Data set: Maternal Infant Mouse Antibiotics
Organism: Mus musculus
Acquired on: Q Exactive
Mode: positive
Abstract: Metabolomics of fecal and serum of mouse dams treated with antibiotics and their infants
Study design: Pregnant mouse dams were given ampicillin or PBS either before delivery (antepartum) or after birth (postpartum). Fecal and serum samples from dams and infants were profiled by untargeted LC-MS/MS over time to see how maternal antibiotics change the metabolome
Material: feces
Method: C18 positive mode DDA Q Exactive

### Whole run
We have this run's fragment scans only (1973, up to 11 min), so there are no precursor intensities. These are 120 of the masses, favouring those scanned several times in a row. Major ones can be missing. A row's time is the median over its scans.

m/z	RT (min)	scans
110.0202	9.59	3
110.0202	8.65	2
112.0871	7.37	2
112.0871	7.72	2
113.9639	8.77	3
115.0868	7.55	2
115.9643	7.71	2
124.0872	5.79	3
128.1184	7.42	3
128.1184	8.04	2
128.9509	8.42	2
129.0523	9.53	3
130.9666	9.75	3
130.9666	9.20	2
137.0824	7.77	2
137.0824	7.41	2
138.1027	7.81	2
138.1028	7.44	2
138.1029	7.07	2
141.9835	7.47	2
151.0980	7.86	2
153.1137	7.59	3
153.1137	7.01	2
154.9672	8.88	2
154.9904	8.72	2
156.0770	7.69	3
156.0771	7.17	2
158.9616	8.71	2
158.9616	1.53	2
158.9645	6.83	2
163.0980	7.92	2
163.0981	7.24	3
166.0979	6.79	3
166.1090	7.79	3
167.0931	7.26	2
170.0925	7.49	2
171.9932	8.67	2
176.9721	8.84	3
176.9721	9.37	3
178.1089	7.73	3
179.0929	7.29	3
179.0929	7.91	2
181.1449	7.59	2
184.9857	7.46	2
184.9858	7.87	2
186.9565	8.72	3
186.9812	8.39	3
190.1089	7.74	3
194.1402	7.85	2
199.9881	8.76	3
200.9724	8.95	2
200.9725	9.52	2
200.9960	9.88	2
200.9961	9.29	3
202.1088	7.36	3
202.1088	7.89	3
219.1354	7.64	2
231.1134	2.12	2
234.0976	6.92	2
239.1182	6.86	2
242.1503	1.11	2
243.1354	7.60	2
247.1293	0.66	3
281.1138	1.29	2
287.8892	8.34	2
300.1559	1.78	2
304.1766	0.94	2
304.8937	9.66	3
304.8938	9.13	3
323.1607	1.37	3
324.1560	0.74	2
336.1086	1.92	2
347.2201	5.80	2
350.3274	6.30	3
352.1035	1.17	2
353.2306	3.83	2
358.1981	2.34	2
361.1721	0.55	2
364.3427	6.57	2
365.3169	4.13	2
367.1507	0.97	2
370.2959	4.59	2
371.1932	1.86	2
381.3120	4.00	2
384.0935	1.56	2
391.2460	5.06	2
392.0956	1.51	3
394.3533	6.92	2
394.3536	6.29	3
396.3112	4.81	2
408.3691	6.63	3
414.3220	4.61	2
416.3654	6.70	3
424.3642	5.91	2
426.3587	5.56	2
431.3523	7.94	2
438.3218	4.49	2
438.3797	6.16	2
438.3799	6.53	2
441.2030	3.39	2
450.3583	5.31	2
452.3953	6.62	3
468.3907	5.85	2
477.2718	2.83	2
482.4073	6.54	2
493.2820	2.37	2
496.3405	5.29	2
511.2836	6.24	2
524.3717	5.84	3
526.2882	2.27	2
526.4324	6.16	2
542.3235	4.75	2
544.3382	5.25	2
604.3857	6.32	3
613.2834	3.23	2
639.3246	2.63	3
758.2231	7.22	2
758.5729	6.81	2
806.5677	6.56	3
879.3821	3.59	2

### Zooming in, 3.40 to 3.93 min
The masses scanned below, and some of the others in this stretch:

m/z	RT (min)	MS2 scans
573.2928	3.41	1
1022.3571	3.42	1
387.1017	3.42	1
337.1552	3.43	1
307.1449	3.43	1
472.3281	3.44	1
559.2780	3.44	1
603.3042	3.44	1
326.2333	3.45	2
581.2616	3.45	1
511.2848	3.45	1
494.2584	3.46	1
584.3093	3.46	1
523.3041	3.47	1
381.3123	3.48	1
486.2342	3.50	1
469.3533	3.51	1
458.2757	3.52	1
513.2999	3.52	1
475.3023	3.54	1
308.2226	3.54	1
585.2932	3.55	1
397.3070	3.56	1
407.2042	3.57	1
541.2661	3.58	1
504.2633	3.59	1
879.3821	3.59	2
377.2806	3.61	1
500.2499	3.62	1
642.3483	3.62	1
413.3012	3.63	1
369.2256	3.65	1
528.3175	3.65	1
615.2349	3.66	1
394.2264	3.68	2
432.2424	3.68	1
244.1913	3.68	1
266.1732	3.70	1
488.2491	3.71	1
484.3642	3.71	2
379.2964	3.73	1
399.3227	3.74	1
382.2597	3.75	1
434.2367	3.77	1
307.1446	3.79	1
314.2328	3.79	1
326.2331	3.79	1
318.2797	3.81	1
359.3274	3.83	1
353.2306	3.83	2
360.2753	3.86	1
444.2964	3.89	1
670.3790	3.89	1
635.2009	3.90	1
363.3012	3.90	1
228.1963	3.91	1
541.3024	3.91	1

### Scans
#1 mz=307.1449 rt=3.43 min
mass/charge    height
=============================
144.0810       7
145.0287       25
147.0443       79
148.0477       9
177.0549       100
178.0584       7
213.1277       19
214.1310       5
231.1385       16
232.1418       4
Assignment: Ion C19H19N2O2+, likely [M+H]+ of C19H18N2O2; structure open. Estimated probability 0.94.
Chance of each structure for C19H18N2O2 [M+H]+: O=C(C=Cc1ccc(O)cc1)NCCc1c[nH]c2ccccc12, p=0.17; O=C(C=Cc1ccc(O)cc1)NCCc1cc2ccccc2[nH]1, p=0.04; none of these, p=0.79
Fragment ions: 144.0810 C10H10N+ (loss of C9H9NO2); 145.0287 C9H5O2+ (loss of C10H14N2); 147.0443 C9H7O2+ (loss of C10H12N2); 213.1277 C15H17O+ (loss of C4H2N2O)

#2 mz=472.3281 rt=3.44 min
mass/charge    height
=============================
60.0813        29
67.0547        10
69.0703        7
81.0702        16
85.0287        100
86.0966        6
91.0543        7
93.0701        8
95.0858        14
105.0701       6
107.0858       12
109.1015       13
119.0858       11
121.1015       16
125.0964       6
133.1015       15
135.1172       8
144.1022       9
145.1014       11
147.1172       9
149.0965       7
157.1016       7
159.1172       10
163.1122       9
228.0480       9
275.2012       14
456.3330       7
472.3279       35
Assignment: Ion C25H46NO7+, likely [M+H]+ of C25H45NO7; structure open. Estimated probability 0.93. Class: Fatty Acyls.
Fragment ions: 60.0813 C3H10N+; 67.0547 C5H7+; 69.0703 C5H9+; 81.0702 C6H9+; 85.0287 C4H5O2+; 86.0966 C5H12N+; 91.0543 C7H7+; 93.0701 C7H9+; 95.0858 C7H11+; 105.0701 C8H9+; 107.0858 C8H11+; 109.1015 C8H13+; 119.0858 C9H11+; 121.1015 C9H13+; 125.0964 C8H13O+; 133.1015 C10H13+; 135.1172 C10H15+; 144.1022 C7H14NO2+; 145.1014 C11H13+; 147.1172 C11H15+; 149.0965 C10H13O+; 157.1016 C12H13+; 159.1172 C12H15+; 163.1122 C11H15O+; 472.3279 C25H46NO7+ precursor

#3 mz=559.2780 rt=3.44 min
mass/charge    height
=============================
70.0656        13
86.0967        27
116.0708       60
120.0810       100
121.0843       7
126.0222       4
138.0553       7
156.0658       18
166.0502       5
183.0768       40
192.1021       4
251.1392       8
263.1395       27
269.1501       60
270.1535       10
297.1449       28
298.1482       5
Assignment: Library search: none. No formula scored well. Fragments with one fitting formula: 156.0658 C7H10NO3+, 138.0553 C7H8NO2+, 120.0810 C8H10N+, 116.0708 C5H10NO2+, 86.0967 C5H12N+, 70.0656 C4H8N+.

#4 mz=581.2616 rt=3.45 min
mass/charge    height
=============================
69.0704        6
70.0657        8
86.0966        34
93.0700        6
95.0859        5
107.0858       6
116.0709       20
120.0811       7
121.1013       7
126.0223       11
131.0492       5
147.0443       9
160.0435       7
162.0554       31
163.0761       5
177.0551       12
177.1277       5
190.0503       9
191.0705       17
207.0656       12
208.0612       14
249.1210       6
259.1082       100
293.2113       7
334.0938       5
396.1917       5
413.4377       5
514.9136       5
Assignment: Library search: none. Ranked ion formulas (unconfirmed): C30H37N4O8+ 0.13. Fragments with one fitting formula: 121.1013 C9H13+, 120.0811 C8H10N+, 116.0709 C5H10NO2+, 107.0858 C8H11+, 95.0859 C7H11+, 93.0700 C7H9+, 86.0966 C5H12N+, 70.0657 C4H8N+, 69.0704 C5H9+.

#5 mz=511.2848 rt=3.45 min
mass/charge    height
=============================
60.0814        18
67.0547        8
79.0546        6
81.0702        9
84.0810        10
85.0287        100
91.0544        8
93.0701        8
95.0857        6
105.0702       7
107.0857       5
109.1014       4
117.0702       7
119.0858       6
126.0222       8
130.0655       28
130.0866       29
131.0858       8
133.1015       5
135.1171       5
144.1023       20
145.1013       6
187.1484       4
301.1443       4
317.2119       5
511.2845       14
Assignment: Composition C26H43N2O6S+; not identified further. Another ion of the same compound would help confirm this. Estimated probability 0.95.
Fragment ions: 60.0814 C3H10N+; 67.0547 C5H7+; 79.0546 C6H7+; 81.0702 C6H9+; 84.0810 C5H10N+; 85.0287 C4H5O2+; 91.0544 C7H7+; 93.0701 C7H9+; 95.0857 C7H11+; 105.0702 C8H9+; 107.0857 C8H11+; 109.1014 C8H13+; 117.0702 C9H9+; 119.0858 C9H11+; 126.0222 C2H8NO3S+; 130.0655 C9H8N+; 130.0866 C6H12NO2+; 131.0858 C10H11+; 133.1015 C10H13+; 135.1171 C10H15+; 144.1023 C7H14NO2+; 145.1013 C11H13+; 187.1484 C14H19+; 317.2119 C20H29O3+ (loss of C6H14N2O3S); 511.2845 C26H43N2O6S+ precursor

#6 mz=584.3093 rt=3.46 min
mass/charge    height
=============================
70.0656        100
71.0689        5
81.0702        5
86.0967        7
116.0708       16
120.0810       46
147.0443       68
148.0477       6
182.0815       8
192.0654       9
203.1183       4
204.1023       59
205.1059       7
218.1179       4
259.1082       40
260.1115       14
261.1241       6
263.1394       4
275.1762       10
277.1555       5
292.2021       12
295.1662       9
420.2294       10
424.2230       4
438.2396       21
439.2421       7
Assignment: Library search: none. No formula scored well. Fragments with one fitting formula: 120.0810 C8H10N+, 116.0708 C5H10NO2+, 86.0967 C5H12N+, 70.0656 C4H8N+.

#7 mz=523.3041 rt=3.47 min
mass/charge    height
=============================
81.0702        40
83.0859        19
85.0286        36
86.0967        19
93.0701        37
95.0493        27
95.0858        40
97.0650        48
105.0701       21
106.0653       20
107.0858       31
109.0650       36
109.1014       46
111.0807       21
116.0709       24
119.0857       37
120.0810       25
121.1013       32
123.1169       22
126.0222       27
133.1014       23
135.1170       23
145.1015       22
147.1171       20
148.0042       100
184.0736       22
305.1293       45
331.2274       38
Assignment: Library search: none. No formula scored well. Fragments with one fitting formula: 147.1171 C11H15+, 145.1015 C11H13+, 135.1170 C10H15+, 133.1014 C10H13+, 123.1169 C9H15+, 121.1013 C9H13+, 120.0810 C8H10N+, 119.0857 C9H11+, 116.0709 C5H10NO2+, 111.0807 C7H11O+, 109.1014 C8H13+, 109.0650 C7H9O+, 107.0858 C8H11+, 106.0653 C7H8N+, 105.0701 C8H9+, 97.0650 C6H9O+, 95.0858 C7H11+, 95.0493 C6H7O+, 93.0701 C7H9+, 86.0967 C5H12N+, 85.0286 C4H5O2+, 83.0859 C6H11+, 81.0702 C6H9+.

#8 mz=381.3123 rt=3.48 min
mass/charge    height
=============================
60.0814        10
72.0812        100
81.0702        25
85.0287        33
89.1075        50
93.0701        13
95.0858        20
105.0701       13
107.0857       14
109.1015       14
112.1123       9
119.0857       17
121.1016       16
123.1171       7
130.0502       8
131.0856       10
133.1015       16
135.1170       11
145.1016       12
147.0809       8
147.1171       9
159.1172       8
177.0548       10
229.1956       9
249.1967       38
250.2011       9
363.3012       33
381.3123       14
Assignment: Tentatively the lipid FA 18:3;O2 amide of putrescine (C22H40N2O3, [M+H]+). Estimated probability 0.50.
Fragment ions: 60.0814 C3H10N+; 72.0812 C4H10N+; 81.0702 C6H9+; 85.0287 C4H5O2+; 89.1075 C4H13N2+; 93.0701 C7H9+; 95.0858 C7H11+; 105.0701 C8H9+; 107.0857 C8H11+; 109.1015 C8H13+; 112.1123 C7H14N+; 119.0857 C9H11+; 121.1016 C9H13+; 123.1171 C9H15+; 130.0502 C5H8NO3+; 131.0856 C10H11+; 133.1015 C10H13+; 135.1170 C10H15+; 145.1016 C11H13+; 147.0809 C10H11O+; 147.1171 C11H15+; 159.1172 C12H15+; 177.0548 C10H9O3+; 249.1967 C15H25N2O+ (loss of C7H16O2); 363.3012 C22H39N2O2+ (loss of H2O); 381.3123 C22H41N2O3+ precursor

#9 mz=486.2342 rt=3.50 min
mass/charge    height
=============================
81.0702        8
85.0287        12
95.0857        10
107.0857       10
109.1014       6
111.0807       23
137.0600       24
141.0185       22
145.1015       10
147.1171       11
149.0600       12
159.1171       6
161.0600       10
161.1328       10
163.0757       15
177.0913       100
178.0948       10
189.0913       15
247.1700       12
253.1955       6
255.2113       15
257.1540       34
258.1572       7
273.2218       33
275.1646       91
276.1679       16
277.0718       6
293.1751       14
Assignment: Ion C23H36NO10+, likely [M+NH4]+ of C23H32O10; structure open. Estimated probability 0.94.
Fragment ions: 81.0702 C6H9+; 85.0287 C4H5O2+; 95.0857 C7H11+; 107.0857 C8H11+; 109.1014 C8H13+; 111.0807 C7H11O+; 137.0600 C8H9O2+; 141.0185 C6H5O4+; 145.1015 C11H13+; 147.1171 C11H15+; 149.0600 C9H9O2+; 159.1171 C12H15+; 161.0600 C10H9O2+; 161.1328 C12H17+; 163.0757 C10H11O2+; 177.0913 C11H13O2+; 189.0913 C12H13O2+; 247.1700 C16H23O2+; 253.1955 C19H25+; 255.2113 C19H27+; 257.1540 C17H21O2+; 273.2218 C19H29O+; 275.1646 C17H23O3+; 293.1751 C17H25O4+ (loss of C6H11NO6)

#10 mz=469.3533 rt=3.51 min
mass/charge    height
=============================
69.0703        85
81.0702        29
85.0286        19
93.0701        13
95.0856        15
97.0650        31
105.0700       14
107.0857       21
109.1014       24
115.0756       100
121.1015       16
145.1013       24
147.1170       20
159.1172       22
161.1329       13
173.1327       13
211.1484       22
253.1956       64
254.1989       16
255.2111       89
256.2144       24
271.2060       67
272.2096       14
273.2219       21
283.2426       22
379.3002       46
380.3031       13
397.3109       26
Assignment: Ion C27H49O6+, likely [M+H]+ of C27H48O6; structure open. Estimated probability 0.96. Class: Steroids and steroid derivatives.
Fragment ions: 69.0703 C5H9+; 81.0702 C6H9+; 85.0286 C4H5O2+; 93.0701 C7H9+; 95.0856 C7H11+; 97.0650 C6H9O+; 105.0700 C8H9+; 107.0857 C8H11+; 109.1014 C8H13+; 115.0756 C6H11O2+; 121.1015 C9H13+; 145.1013 C11H13+; 147.1170 C11H15+; 159.1172 C12H15+; 161.1329 C12H17+; 173.1327 C13H17+; 211.1484 C16H19+; 253.1956 C19H25+; 255.2111 C19H27+; 379.3002 C27H39O+; 397.3109 C27H41O2+

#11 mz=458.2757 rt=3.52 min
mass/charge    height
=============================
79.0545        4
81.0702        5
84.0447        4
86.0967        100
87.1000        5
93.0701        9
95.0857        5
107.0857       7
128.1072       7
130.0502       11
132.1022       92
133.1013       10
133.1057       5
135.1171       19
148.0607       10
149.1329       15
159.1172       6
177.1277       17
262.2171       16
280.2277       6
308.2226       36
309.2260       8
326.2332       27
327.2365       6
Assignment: Composition C23H40NO8+; not identified further. Estimated probability 0.98. Class: Carboxylic acids and derivatives.
Fragment ions: 79.0545 C6H7+; 81.0702 C6H9+; 84.0447 C4H6NO+; 86.0967 C5H12N+; 93.0701 C7H9+; 95.0857 C7H11+; 107.0857 C8H11+; 128.1072 C7H14NO+; 130.0502 C5H8NO3+; 132.1022 C6H14NO2+; 133.1013 C10H13+; 135.1171 C10H15+; 148.0607 C5H10NO4+; 149.1329 C11H17+; 159.1172 C12H15+; 177.1277 C12H17O+; 262.2171 C17H28NO+ (loss of C6H12O7); 280.2277 C17H30NO2+ (loss of C6H10O6); 308.2226 C18H30NO3+ (loss of C5H10O5); 326.2332 C18H32NO4+ (loss of C5H8O4)

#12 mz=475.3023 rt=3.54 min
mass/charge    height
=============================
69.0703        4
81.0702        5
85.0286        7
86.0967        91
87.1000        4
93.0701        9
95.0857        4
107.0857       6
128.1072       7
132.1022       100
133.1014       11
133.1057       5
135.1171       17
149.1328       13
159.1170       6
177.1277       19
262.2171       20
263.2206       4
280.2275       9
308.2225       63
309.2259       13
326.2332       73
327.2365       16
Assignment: Ion C23H43N2O8+, likely [M+NH4]+ of C23H39NO8; structure open. Estimated probability 0.92. Class: Carboxylic acids and derivatives.
Chance of each structure for C23H39NO8 [M+NH4]+: CCC=CCC1C(CC(=O)NC(C(=O)O)C(C)CC)CCC1OC1OCC(O)C(O)C1O (in silico), p=0.10; none of these, p=0.90
Fragment ions: 69.0703 C5H9+; 81.0702 C6H9+; 85.0286 C4H5O2+; 86.0967 C5H12N+; 93.0701 C7H9+; 95.0857 C7H11+; 107.0857 C8H11+; 128.1072 C7H14NO+; 132.1022 C6H14NO2+; 133.1014 C10H13+; 135.1171 C10H15+; 149.1328 C11H17+; 159.1170 C12H15+; 177.1277 C12H17O+; 262.2171 C17H28NO+; 280.2275 C17H30NO2+ (loss of C6H13NO6); 308.2225 C18H30NO3+ (loss of C5H13NO5); 326.2332 C18H32NO4+ (loss of C5H11NO4)

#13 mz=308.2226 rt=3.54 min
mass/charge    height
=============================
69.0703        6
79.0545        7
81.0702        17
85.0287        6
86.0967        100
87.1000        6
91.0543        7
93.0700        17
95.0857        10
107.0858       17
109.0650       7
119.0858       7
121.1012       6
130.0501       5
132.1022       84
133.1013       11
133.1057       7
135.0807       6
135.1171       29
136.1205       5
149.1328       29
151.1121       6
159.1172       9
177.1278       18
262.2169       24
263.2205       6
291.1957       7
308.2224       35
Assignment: Level 3: related to FA 14:3 amide of leucine, with -C2H4 (-28.0313 Da). (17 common, 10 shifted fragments) Ion C18H30NO3+, neutral C18H29NO3. Suggests C2H4 fewer (chain two carbons shorter). The link is tentative.
Fragment ions: 69.0703 C5H9+; 79.0545 C6H7+; 81.0702 C6H9+; 86.0967 C5H12N+; 91.0543 C7H7+; 93.0700 C7H9+; 95.0857 C7H11+; 107.0858 C8H11+; 109.0650 C7H9O+ (loss of C11H21NO2); 119.0858 C9H11+ (loss of C9H19NO3); 121.1012 C9H13+ (loss of C9H17NO3); 132.1022 C6H14NO2+ (loss of C12H16O); 133.1013 C10H13+ (loss of C8H17NO3); 135.0807 C9H11O+ (loss of C9H19NO2); 135.1171 C10H15+ (loss of C8H15NO3); 149.1328 C11H17+ (loss of C7H13NO3); 159.1172 C12H15+ (loss of C6H15NO3); 177.1278 C12H17O+ (loss of C6H13NO2); 262.2169 C17H28NO+ (loss of CH2O2); 308.2224 C18H30NO3+ precursor

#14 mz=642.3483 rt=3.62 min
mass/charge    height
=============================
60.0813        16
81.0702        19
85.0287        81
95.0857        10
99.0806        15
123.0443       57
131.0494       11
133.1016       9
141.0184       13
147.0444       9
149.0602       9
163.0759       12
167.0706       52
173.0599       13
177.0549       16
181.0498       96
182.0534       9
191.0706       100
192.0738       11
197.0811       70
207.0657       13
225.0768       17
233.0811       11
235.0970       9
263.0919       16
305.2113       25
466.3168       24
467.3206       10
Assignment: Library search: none. Ranked ion formulas (unconfirmed): C32H52NO12+ 0.23. Mass differences fit C6H8O6 to 466.3168. Fragments with one fitting formula: 167.0706 C9H11O3+, 141.0184 C6H5O4+, 133.1016 C10H13+, 123.0443 C7H7O2+, 99.0806 C6H11O+, 95.0857 C7H11+, 85.0287 C4H5O2+, 81.0702 C6H9+, 60.0813 C3H10N+.

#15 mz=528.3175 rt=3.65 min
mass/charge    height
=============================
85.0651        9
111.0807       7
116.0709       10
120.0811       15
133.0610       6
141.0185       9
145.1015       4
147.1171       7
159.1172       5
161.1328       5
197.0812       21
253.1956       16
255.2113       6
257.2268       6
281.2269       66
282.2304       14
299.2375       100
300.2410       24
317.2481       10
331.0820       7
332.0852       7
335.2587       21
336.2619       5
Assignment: Ion C27H46NO9+, likely [M+NH4]+ of C27H42O9; structure open. Estimated probability 0.94. Class: Steroids and steroid derivatives.
Fragment ions: 85.0651 C5H9O+; 111.0807 C7H11O+; 141.0185 C6H5O4+; 145.1015 C11H13+; 147.1171 C11H15+; 159.1172 C12H15+; 161.1328 C12H17+; 197.0812 C10H13O4+; 253.1956 C19H25+; 255.2113 C19H27+; 257.2268 C19H29+; 281.2269 C21H29+; 299.2375 C21H31O+; 317.2481 C21H33O2+; 335.2587 C21H35O3+ (loss of C6H11NO6)

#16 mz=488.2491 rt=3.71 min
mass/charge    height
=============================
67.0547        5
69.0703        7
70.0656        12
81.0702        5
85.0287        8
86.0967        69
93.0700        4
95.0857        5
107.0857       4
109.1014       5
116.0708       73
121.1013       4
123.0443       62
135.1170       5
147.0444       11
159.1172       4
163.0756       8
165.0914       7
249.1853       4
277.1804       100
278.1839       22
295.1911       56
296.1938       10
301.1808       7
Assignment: Composition C23H38NO10+; not identified further. Estimated probability 0.98.
Fragment ions: 67.0547 C5H7+; 69.0703 C5H9+; 81.0702 C6H9+; 85.0287 C4H5O2+; 93.0700 C7H9+; 95.0857 C7H11+; 107.0857 C8H11+; 109.1014 C8H13+; 121.1013 C9H13+; 123.0443 C7H7O2+; 135.1170 C10H15+; 147.0444 C9H7O2+; 159.1172 C12H15+; 163.0756 C10H11O2+; 165.0914 C10H13O2+; 249.1853 C16H25O2+; 277.1804 C17H25O3+; 295.1911 C17H27O4+ (loss of C6H11NO6)

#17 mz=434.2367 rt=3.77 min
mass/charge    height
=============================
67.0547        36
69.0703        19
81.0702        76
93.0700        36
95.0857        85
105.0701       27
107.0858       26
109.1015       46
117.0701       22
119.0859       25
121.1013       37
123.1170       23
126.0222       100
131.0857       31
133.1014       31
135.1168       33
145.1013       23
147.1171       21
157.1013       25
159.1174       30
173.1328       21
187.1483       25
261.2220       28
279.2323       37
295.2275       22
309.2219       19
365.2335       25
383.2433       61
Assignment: Level 4: C24H36NO4S+.
Fragment ions: 67.0547 C5H7+; 69.0703 C5H9+; 81.0702 C6H9+; 93.0700 C7H9+; 95.0857 C7H11+; 105.0701 C8H9+; 107.0858 C8H11+; 109.1015 C8H13+; 117.0701 C9H9+; 119.0859 C9H11+; 121.1013 C9H13+; 123.1170 C9H15+; 126.0222 C2H8NO3S+; 131.0857 C10H11+; 133.1014 C10H13+; 135.1168 C10H15+; 145.1013 C11H13+; 147.1171 C11H15+; 157.1013 C12H13+; 159.1174 C12H15+; 173.1328 C13H17+; 187.1483 C14H19+; 261.2220 C18H29O+ (loss of C6H7NO3S); 279.2323 C18H31O2+ (loss of C6H5NO2S); 295.2275 C18H31O3+ (loss of C6H5NOS); 309.2219 C22H29O+ (loss of C2H7NO3S)

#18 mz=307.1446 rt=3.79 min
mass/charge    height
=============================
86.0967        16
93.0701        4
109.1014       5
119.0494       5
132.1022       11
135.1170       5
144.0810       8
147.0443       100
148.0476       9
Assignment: Ion C19H19N2O2+, likely [M+H]+ of C19H18N2O2; structure open. Estimated probability 0.98.
Fragment ions: 86.0967 C5H12N+; 93.0701 C7H9+; 109.1014 C8H13+ (loss of C11H6N2O2); 119.0494 C8H7O+ (loss of C11H12N2O); 144.0810 C10H10N+ (loss of C9H9NO2); 147.0443 C9H7O2+ (loss of C10H12N2)

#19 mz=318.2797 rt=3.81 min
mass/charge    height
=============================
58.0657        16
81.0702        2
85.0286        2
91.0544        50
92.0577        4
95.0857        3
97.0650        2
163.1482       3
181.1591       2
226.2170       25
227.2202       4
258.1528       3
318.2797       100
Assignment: Ion C21H36NO+, likely [M]+ of C21H36NO; structure open. Estimated probability 0.91. Class: Benzene and substituted derivatives.
Chance of each structure for C21H36NO [M]+: CC(=O)CCCCCCCCCC[N+](C)(C)Cc1ccccc1 (in silico), p=0.23; none of these, p=0.77
Fragment ions: 58.0657 C3H8N+; 81.0702 C6H9+; 91.0544 C7H7+; 95.0857 C7H11+; 97.0650 C6H9O+; 163.1482 C12H19+ (loss of C9H17NO); 181.1591 C12H21O+ (loss of C9H15N); 226.2170 C14H28NO+ (loss of C7H8); 318.2797 C21H36NO+ precursor

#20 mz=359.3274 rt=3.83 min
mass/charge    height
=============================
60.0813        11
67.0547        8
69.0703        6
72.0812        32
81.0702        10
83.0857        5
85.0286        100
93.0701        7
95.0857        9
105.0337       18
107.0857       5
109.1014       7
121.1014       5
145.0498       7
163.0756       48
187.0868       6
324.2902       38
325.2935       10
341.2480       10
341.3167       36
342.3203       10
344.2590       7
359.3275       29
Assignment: Ion C20H43N2O3+, likely [M+H]+ of C20H42N2O3; structure open. Estimated probability 0.82.
Chance of each structure for C20H42N2O3 [M+H]+: NCCCCNC(=O)CCCCCCCCC(O)CCCCCCO (in silico), p=0.06; NCCCCNC(=O)CCCCCCCC(O)CCCCCCCO (in silico), p=0.05; none of these, p=0.89
Fragment ions: 60.0813 C3H10N+; 67.0547 C5H7+; 69.0703 C5H9+; 72.0812 C4H10N+; 81.0702 C6H9+; 83.0857 C6H11+; 85.0286 C4H5O2+; 93.0701 C7H9+; 95.0857 C7H11+; 105.0337 C7H5O+; 107.0857 C8H11+; 109.1014 C8H13+; 121.1014 C9H13+; 324.2902 C20H38NO2+ (loss of H2O + NH3); 341.3167 C20H41N2O2+ (loss of H2O); 359.3275 C20H43N2O3+ precursor

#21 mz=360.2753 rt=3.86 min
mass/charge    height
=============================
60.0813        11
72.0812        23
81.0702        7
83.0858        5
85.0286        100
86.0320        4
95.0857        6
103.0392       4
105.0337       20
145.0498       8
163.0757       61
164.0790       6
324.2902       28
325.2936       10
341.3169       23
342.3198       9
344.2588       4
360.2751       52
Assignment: CAR 12:0;O, C19H37NO5, [M+H]+; acylcarnitine by its class-specific fragments.
Fragment ions: 60.0813 C3H10N+; 72.0812 C4H10N+; 81.0702 C6H9+; 83.0858 C6H11+; 85.0286 C4H5O2+; 95.0857 C7H11+; 103.0392 C4H7O3+; 105.0337 C7H5O+; 145.0498 C6H9O4+; 163.0757 C10H11O2+; 360.2751 C19H38NO5+ precursor

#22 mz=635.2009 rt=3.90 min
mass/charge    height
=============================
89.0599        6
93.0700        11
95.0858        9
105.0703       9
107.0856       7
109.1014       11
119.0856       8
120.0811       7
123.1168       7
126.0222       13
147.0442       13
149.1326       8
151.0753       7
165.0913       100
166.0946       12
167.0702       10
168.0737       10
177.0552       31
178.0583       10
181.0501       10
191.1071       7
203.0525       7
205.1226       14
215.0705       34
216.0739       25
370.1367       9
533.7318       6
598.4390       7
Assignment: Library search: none. Ranked ion formulas (unconfirmed): C34H32N2NaO9+ 0.20. Fragments with one fitting formula: 165.0913 C10H13O2+, 149.1326 C11H17+, 123.1168 C9H15+, 120.0811 C8H10N+, 119.0856 C9H11+, 109.1014 C8H13+, 107.0856 C8H11+, 105.0703 C8H9+, 95.0858 C7H11+, 93.0700 C7H9+, 89.0599 C4H9O2+.

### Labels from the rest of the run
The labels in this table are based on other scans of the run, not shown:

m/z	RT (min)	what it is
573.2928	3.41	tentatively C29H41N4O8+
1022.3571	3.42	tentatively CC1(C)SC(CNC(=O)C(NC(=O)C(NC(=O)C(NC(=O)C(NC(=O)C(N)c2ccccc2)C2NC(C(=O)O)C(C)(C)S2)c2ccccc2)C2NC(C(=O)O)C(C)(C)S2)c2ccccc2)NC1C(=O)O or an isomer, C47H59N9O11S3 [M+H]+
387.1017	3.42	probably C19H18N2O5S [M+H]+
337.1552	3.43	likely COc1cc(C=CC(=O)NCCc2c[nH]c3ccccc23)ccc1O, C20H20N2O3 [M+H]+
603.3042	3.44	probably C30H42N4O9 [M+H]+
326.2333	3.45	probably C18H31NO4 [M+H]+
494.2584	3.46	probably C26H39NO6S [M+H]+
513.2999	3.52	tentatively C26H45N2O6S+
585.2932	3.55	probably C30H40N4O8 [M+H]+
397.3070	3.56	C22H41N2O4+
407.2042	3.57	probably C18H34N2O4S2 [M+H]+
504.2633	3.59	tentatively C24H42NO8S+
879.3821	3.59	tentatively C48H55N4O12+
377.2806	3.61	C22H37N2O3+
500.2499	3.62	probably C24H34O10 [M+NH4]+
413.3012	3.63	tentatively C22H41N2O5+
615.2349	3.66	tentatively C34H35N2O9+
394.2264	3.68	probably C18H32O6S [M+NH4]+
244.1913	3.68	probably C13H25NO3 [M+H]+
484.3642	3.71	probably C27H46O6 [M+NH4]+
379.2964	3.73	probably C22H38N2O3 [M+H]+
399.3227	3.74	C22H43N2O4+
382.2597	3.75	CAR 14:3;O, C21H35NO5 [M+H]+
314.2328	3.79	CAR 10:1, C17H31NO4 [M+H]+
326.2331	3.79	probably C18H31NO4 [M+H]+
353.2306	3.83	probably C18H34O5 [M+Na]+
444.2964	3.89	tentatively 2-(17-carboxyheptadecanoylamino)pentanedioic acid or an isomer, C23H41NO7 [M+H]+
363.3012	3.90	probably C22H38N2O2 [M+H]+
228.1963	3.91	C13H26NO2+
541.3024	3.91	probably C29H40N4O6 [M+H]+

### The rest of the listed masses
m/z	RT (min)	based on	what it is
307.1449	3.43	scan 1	probably C19H18N2O2 [M+H]+
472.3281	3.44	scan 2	probably C25H45NO7 [M+H]+
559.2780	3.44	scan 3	unlabelled
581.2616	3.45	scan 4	unlabelled
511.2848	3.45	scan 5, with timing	probably [M+NH4]+ of the molecule that gives 494.2584 (C26H39NO6S)
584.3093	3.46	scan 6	unlabelled
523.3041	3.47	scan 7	unlabelled
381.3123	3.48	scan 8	tentatively FA 18:3;O2 amide of putrescine, C22H40N2O3 [M+H]+
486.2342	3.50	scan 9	probably C23H32O10 [M+NH4]+
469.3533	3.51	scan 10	probably C27H48O6 [M+H]+
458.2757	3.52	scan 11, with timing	probably [M+H]+ of the molecule that gives 475.3023 (C23H39NO8)
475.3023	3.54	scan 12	probably C23H39NO8 [M+NH4]+
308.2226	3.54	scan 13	C18H30NO3+
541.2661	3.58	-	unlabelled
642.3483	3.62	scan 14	unlabelled
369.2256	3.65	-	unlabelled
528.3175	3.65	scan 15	probably C27H42O9 [M+NH4]+
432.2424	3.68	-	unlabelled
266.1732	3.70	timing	probably [M+Na]+ of the molecule that gives 244.1913 (C13H25NO3)
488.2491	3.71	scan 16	C23H38NO10+
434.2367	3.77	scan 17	C24H36NO4S+
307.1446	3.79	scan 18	probably C19H18N2O2 [M+H]+
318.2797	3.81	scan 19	probably C21H36NO [M]+
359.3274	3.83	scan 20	probably C20H42N2O3 [M+H]+
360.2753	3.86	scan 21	CAR 12:0;O, C19H37NO5 [M+H]+
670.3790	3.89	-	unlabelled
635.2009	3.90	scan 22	unlabelled

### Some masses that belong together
- At 3.46 min, 2 masses probably come from one molecule, C26H39NO6S: 494.2584 [M+H]+ and 511.2848 [M+NH4]+.
- At 3.54 min, 2 masses probably come from one molecule, C23H39NO8: 475.3023 [M+NH4]+ and 458.2757 [M+H]+.
- At 3.68 min, 2 masses probably come from one molecule, C13H25NO3: 244.1913 [M+H]+ and 266.1732 [M+Na]+.